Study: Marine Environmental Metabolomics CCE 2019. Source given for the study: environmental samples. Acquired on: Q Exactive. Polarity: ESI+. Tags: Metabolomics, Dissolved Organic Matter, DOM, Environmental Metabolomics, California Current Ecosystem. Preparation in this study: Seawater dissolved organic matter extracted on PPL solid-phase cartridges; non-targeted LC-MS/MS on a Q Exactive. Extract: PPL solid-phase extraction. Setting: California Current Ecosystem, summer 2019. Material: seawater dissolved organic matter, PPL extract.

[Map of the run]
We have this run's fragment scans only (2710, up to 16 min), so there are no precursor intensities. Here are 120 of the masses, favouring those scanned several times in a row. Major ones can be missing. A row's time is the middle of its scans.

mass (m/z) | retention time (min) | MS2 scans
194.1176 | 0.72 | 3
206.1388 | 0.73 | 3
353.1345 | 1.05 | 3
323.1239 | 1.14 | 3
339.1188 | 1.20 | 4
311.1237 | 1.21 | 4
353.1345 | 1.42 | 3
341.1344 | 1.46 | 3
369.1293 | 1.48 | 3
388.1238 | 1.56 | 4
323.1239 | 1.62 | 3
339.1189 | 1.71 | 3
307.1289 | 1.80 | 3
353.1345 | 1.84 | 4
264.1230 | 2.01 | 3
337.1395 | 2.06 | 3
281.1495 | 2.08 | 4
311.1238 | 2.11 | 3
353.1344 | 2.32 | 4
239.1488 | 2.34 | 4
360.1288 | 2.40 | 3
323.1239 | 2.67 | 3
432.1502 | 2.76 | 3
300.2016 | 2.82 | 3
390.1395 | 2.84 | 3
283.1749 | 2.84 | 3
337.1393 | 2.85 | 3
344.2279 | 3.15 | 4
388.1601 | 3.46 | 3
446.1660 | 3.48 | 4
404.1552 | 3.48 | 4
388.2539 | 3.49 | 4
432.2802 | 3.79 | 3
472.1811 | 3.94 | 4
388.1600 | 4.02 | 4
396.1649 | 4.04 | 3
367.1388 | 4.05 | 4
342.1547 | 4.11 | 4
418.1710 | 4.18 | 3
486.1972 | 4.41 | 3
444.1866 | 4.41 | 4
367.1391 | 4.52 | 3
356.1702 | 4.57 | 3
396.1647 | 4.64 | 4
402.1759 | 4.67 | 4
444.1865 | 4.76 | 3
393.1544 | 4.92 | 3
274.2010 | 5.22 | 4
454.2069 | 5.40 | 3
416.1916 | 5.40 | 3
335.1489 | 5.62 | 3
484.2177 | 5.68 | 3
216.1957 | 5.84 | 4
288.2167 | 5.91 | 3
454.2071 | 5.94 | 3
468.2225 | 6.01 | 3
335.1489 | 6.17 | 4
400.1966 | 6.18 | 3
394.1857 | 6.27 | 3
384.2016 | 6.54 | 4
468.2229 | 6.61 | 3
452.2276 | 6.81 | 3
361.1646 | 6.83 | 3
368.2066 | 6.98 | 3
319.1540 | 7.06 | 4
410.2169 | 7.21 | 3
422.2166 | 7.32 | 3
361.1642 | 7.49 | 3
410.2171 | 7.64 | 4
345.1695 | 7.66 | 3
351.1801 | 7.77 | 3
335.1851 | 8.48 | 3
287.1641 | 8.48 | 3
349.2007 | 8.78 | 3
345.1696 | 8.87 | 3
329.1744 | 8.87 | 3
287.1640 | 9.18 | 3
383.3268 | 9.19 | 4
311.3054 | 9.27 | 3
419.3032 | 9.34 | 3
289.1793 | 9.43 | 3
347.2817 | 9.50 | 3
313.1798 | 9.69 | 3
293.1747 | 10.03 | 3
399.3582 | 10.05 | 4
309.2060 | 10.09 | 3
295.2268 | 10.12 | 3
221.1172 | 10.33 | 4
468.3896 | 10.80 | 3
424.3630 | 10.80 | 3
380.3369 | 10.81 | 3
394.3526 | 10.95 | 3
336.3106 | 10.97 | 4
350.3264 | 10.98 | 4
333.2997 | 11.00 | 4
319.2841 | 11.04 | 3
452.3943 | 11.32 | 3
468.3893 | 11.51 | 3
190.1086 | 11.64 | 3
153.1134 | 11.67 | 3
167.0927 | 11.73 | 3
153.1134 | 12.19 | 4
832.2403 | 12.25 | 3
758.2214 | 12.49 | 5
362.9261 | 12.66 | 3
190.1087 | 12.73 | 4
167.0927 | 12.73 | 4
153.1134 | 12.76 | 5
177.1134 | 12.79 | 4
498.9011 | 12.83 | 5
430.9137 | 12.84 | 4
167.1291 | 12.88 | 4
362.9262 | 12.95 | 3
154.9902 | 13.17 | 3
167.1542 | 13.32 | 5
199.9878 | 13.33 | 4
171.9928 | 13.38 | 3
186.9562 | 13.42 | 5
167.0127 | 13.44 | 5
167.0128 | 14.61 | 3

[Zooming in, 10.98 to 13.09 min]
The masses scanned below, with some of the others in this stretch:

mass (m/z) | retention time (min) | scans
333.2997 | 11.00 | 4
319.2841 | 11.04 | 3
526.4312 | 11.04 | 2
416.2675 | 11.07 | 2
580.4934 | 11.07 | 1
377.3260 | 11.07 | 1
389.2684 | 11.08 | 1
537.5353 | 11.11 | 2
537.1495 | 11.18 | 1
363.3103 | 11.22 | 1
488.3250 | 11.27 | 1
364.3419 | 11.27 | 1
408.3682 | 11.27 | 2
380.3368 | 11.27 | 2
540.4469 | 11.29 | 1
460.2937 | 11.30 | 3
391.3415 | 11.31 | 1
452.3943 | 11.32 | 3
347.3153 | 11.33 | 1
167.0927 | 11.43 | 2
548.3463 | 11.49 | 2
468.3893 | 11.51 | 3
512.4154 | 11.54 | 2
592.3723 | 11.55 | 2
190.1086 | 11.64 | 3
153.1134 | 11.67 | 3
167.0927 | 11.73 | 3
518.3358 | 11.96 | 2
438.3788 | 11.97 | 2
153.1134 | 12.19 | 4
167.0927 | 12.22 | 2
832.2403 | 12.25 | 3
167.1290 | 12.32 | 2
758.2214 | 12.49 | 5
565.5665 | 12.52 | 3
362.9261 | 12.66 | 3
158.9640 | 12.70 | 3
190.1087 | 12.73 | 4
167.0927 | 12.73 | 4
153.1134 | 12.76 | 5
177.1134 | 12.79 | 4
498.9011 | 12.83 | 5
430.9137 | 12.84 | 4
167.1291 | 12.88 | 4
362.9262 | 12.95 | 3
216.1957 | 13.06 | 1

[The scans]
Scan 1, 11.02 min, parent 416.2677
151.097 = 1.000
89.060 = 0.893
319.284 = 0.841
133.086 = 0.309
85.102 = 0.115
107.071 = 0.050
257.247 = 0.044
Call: Likely 2-[2-(2-dodecoxyethoxy)ethoxy]ethyl hydrogen sulfate, CCCCCCCCCCCCOCCOCCOCCOS(=O)(=O)O or a close isomer (C18H38O7S, [M+NH4]+). Class: Organic sulfuric acids and derivatives.
Assigned peaks:
  85.102 C6H13+
  89.060 C4H9O2+
  107.071 C4H11O3+
  133.086 C6H13O3+
  151.097 C6H15O4+

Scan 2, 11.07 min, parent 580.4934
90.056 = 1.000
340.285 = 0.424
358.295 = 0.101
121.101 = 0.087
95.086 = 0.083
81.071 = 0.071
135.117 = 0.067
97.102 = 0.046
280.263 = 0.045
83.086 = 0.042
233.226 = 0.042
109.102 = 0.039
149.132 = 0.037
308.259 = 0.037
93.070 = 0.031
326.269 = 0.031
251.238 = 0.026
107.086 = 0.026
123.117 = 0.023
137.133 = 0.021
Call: C35H66NO5+; most likely C35H65NO5 as [M+H]+. No structure assigned. Class: Carboxylic acids and derivatives.
Structure candidates for C35H65NO5 [M+H]+, most likely first:
  COC(=O)CNC(=O)CC(CCCCCCCCCCCC(C)C)OC(=O)CCC=CCCCCCCCC(C)C: 46%
  none of these: 54%
Assigned peaks:
  81.071 C6H9+
  83.086 C6H11+
  90.056 C3H8NO2+
  95.086 C7H11+
  97.102 C7H13+
  121.101 C9H13+
  135.117 C10H15+
  340.285 C20H38NO3+

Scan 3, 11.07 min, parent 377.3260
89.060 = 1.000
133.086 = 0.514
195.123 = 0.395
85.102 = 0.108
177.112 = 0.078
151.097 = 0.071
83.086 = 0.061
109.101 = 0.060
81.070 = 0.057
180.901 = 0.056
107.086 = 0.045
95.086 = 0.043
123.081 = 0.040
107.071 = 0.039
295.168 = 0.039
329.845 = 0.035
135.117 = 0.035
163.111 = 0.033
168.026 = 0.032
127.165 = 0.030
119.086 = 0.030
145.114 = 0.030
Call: Tentatively 2-[2-[2-(2-tridecoxyethoxy)ethoxy]ethoxy]ethanol, CCCCCCCCCCCCCOCCOCCOCCOCCO or a related isomer (C21H44O5, [M+H]+). Class: Organooxygen compounds.
Assigned peaks:
  81.070 C6H9+
  83.086 C6H11+
  85.102 C6H13+
  95.086 C7H11+
  107.086 C8H11+
  109.101 C8H13+
  123.081 C8H11O+
  151.097 C6H15O4+
  195.123 C8H19O5+ (loss of C13H26)

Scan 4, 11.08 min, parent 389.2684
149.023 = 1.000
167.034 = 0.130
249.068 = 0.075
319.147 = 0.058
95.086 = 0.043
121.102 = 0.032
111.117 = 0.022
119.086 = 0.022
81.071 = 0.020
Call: The ion is C24H37O4+. Class: Benzene and substituted derivatives.
Structure candidates for C24H36O4 [M+H]+, most likely first:
  2-O-(2-cyclohexylethyl) 1-O-octyl benzene-1,2-dicarboxylate, CCCCCCCCOC(=O)c1ccccc1C(=O)OCCC1CCCCC1: 12%
  2-O-(2-ethylcyclohexyl) 1-O-octyl benzene-1,2-dicarboxylate, CCCCCCCCOC(=O)c1ccccc1C(=O)OC1CCCCC1CC: 6%
  CCCCC(CC)COC(=O)c1ccccc1C(=O)OCCC1CCCCC1: 6%
  none of these: 76%
Assigned peaks:
  95.086 C7H11+
  149.023 C8H5O3+
  167.034 C8H7O4+

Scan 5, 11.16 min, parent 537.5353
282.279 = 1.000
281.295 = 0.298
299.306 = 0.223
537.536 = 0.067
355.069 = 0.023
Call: The ion is C34H69N2O2+.

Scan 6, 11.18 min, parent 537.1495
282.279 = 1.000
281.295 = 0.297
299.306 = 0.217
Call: Likely siloxane background ion. A better scan would help confirm this.

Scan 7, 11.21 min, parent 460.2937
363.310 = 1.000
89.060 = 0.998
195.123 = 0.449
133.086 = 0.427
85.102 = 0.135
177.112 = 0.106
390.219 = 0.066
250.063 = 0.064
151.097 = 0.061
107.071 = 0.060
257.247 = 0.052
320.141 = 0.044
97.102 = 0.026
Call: The ion is C20H46NO8S+. Class: Organic sulfuric acids and derivatives.
Assigned peaks:
  85.102 C6H13+
  89.060 C4H9O2+
  107.071 C4H11O3+
  133.086 C6H13O3+
  151.097 C6H15O4+
  177.112 C8H17O4+
  195.123 C8H19O5+

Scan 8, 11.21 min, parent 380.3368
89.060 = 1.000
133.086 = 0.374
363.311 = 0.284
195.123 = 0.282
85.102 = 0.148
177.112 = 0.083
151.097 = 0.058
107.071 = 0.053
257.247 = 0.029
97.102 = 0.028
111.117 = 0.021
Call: Likely 3,6,9,12-Tetraoxatetracosan-1-ol, CCCCCCCCCCCCOCCOCCOCCOCCO or a close isomer (C20H42O5, [M+NH4]+). Class: Organooxygen compounds.
Assigned peaks:
  85.102 C6H13+
  107.071 C4H11O3+
  151.097 C6H15O4+
  195.123 C8H19O5+ (loss of C12H27N)
  363.311 C20H43O5+ (loss of NH3)

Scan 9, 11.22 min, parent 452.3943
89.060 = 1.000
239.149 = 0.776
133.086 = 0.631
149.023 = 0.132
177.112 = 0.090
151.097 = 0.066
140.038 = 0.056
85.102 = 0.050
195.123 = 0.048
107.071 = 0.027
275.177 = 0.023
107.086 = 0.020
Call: Likely CCCCCCCCCCCCCCOCCOCCOCCOCCOCCO or a close isomer (C24H50O6, [M+NH4]+). Class: Organooxygen compounds.
Assigned peaks:
  85.102 C6H13+
  151.097 C6H15O4+
  195.123 C8H19O5+
  239.149 C10H23O6+

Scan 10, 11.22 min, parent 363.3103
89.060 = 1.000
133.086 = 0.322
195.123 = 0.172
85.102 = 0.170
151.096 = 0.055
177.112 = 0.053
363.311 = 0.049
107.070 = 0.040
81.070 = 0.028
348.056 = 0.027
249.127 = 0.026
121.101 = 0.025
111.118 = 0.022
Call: Appears at about the same time as scan 8, and together they fit one molecule, C20H42O5, as [M+NH4]+ there and [M+H]+ here. Tentatively 3,6,9,12-Tetraoxatetracosan-1-ol, CCCCCCCCCCCCOCCOCCOCCOCCO or a related isomer (C20H42O5, [M+H]+). Class: Organooxygen compounds.
Structure candidates for C20H42O5 [M+H]+, most likely first:
  3,6,9,12-Tetraoxatetracosan-1-ol, CCCCCCCCCCCCOCCOCCOCCOCCO: 30%
  2-[2-[2-[2-(3-methylundecoxy)ethoxy]ethoxy]ethoxy]ethanol, CCCCCCCCC(C)CCOCCOCCOCCOCCO: 3%
  none of these: 67%
Assigned peaks:
  85.102 C6H13+
  151.096 C6H15O4+
  195.123 C8H19O5+ (loss of C12H24)
  363.311 C20H43O5+ precursor

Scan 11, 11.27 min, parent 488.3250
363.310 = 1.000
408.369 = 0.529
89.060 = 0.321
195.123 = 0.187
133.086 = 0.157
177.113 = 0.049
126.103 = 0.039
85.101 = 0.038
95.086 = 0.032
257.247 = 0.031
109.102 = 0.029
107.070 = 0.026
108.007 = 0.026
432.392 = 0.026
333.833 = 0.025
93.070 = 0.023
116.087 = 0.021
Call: Neutral losses: SO3 to 408.369. Fragments with one fitting formula: 133.086 C6H13O3+, 89.060 C4H9O2+. Commonly read as 133.086 (polyethylene glycol unit), 89.060 (polyethylene glycol unit), though other structures fit. No confident formula. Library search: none.

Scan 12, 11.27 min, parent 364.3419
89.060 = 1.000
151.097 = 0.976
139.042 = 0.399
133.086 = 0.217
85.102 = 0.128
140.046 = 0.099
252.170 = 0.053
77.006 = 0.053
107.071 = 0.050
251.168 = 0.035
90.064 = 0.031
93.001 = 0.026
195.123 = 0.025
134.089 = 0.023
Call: Tentatively 2-[2-(2-tetradecoxyethoxy)ethoxy]ethanol, CCCCCCCCCCCCCCOCCOCCOCCO or a related isomer (C20H42O4, [M+NH4]+). Class: Organooxygen compounds.
Assigned peaks:
  85.102 C6H13+
  107.071 C4H11O3+
  151.097 C6H15O4+

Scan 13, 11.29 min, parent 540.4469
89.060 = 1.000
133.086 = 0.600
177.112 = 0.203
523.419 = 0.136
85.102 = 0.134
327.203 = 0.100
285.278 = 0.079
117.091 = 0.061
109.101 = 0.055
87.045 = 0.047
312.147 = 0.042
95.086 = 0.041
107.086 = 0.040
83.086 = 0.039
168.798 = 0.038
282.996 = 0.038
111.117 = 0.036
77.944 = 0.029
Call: Tentatively CCCCCCCCCCCCCCOCCOCCOCCOCCOCCOCCOCCO or a related isomer (C28H58O8, [M+NH4]+). Class: Organooxygen compounds.
Assigned peaks:
  85.102 C6H13+
  87.045 C4H7O2+
  95.086 C7H11+
  109.101 C8H13+
  117.091 C6H13O2+
  327.203 C14H31O8+

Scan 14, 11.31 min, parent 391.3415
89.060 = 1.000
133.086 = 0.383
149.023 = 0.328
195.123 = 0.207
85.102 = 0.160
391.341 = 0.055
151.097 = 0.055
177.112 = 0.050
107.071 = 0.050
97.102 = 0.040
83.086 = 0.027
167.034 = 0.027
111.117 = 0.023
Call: Likely 2-[2-[2-(2-tetradecoxyethoxy)ethoxy]ethoxy]ethanol, CCCCCCCCCCCCCCOCCOCCOCCOCCO or a close isomer (C22H46O5, [M+H]+). Class: Organooxygen compounds.
Assigned peaks:
  85.102 C6H13+
  97.102 C7H13+
  107.071 C4H11O3+
  151.097 C6H15O4+
  195.123 C8H19O5+ (loss of C14H28)
  391.341 C22H47O5+ precursor

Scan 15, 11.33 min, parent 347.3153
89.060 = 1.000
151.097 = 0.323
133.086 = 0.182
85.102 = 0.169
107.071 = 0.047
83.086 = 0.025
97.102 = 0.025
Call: Elutes with scan 12, and together they fit one molecule, C20H42O4, as [M+NH4]+ there and [M+H]+ here. Likely 2-[2-(2-tetradecoxyethoxy)ethoxy]ethanol, CCCCCCCCCCCCCCOCCOCCOCCO or a close isomer (C20H42O4, [M+H]+). Class: Organooxygen compounds.
Assigned peaks:
  85.102 C6H13+
  107.071 C4H11O3+
  151.097 C6H15O4+ (loss of C14H28)

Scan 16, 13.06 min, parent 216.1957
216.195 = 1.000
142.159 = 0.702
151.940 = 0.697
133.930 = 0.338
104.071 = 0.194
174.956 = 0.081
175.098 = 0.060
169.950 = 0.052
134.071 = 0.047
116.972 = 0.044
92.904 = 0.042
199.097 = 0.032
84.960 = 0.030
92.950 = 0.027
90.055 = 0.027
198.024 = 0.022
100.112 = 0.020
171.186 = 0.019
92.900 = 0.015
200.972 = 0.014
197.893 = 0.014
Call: The ion is C12H26NO2+. A better scan would help confirm this.

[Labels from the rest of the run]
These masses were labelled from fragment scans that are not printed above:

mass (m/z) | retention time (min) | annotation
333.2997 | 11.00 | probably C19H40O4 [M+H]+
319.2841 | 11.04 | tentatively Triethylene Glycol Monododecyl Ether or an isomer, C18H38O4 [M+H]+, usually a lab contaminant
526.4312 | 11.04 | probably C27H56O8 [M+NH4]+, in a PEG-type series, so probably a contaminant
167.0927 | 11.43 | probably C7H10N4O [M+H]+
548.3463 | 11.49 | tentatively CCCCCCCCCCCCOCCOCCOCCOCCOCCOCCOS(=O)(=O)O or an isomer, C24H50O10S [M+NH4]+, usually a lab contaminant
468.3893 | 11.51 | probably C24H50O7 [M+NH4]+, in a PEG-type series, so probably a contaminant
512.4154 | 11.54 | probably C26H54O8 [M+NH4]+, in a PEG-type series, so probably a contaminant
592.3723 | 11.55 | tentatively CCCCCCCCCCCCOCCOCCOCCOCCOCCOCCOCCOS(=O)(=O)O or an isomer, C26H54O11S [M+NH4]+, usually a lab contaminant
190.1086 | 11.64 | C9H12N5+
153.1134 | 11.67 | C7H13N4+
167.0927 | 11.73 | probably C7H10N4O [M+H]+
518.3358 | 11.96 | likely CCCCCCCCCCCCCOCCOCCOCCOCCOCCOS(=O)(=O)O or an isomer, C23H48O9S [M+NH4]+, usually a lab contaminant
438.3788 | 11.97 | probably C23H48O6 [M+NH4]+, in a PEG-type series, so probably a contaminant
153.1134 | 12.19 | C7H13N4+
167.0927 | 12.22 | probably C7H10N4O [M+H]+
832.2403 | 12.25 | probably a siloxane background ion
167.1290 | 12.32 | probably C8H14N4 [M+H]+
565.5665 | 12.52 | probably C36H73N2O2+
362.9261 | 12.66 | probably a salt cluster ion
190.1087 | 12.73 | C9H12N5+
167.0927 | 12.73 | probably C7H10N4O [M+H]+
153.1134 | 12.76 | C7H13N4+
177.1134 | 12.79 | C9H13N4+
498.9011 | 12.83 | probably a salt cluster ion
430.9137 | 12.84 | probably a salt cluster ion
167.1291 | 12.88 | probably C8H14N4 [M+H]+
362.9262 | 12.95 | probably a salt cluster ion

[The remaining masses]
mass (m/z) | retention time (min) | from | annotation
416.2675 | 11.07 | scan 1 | likely 2-[2-(2-dodecoxyethoxy)ethoxy]ethyl hydrogen sulfate or an isomer, C18H38O7S [M+NH4]+, usually a lab contaminant
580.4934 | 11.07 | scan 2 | probably C35H65NO5 [M+H]+
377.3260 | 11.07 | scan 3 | tentatively 2-[2-[2-(2-tridecoxyethoxy)ethoxy]ethoxy]ethanol or an isomer, C21H44O5 [M+H]+, usually a lab contaminant
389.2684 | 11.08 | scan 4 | C24H37O4+
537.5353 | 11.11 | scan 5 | probably C34H69N2O2+
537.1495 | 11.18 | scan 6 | probably a siloxane background ion
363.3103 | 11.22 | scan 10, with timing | probably [M+H]+ of the molecule that gives 380.3368 (likely 3,6,9,12-Tetraoxatetracosan-1-ol or an isomer), usually a lab contaminant
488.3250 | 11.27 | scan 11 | no label
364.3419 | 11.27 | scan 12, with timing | probably [M+NH4]+ of the molecule that gives 347.3153 (likely 2-[2-(2-tetradecoxyethoxy)ethoxy]ethanol or an isomer), usually a lab contaminant
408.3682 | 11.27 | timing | probably [M+NH4]+ of the molecule that gives 391.3415 (C22H46O5), usually a lab contaminant
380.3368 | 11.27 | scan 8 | likely 3,6,9,12-Tetraoxatetracosan-1-ol or an isomer, C20H42O5 [M+NH4]+, usually a lab contaminant
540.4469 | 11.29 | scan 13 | tentatively CCCCCCCCCCCCCCOCCOCCOCCOCCOCCOCCOCCO or an isomer, C28H58O8 [M+NH4]+, usually a lab contaminant
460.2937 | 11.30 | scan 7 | C20H46NO8S+, in a PEG-type series, so probably a contaminant
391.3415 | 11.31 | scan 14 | likely 2-[2-[2-(2-tetradecoxyethoxy)ethoxy]ethoxy]ethanol or an isomer, C22H46O5 [M+H]+, usually a lab contaminant
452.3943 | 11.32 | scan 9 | likely CCCCCCCCCCCCCCOCCOCCOCCOCCOCCO or an isomer, C24H50O6 [M+NH4]+, usually a lab contaminant
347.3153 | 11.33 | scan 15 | likely 2-[2-(2-tetradecoxyethoxy)ethoxy]ethanol or an isomer, C20H42O4 [M+H]+, usually a lab contaminant
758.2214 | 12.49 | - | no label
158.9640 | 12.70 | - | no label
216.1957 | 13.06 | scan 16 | probably C12H26NO2+

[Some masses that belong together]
- At 11.27 min, 2 masses probably come from one molecule, likely 3,6,9,12-Tetraoxatetracosan-1-ol or an isomer (C20H42O5), usually a lab contaminant: 380.3368 [M+NH4]+ and 363.3103 [M+H]+.
- At 11.31 min, 2 masses probably come from one molecule, likely 2-[2-[2-(2-tetradecoxyethoxy)ethoxy]ethoxy]ethanol or an isomer (C22H46O5), usually a lab contaminant: 391.3415 [M+H]+ and 408.3682 [M+NH4]+.
- At 11.33 min, 2 masses probably come from one molecule, likely 2-[2-(2-tetradecoxyethoxy)ethoxy]ethanol or an isomer (C20H42O4), usually a lab contaminant: 347.3153 [M+H]+ and 364.3419 [M+NH4]+.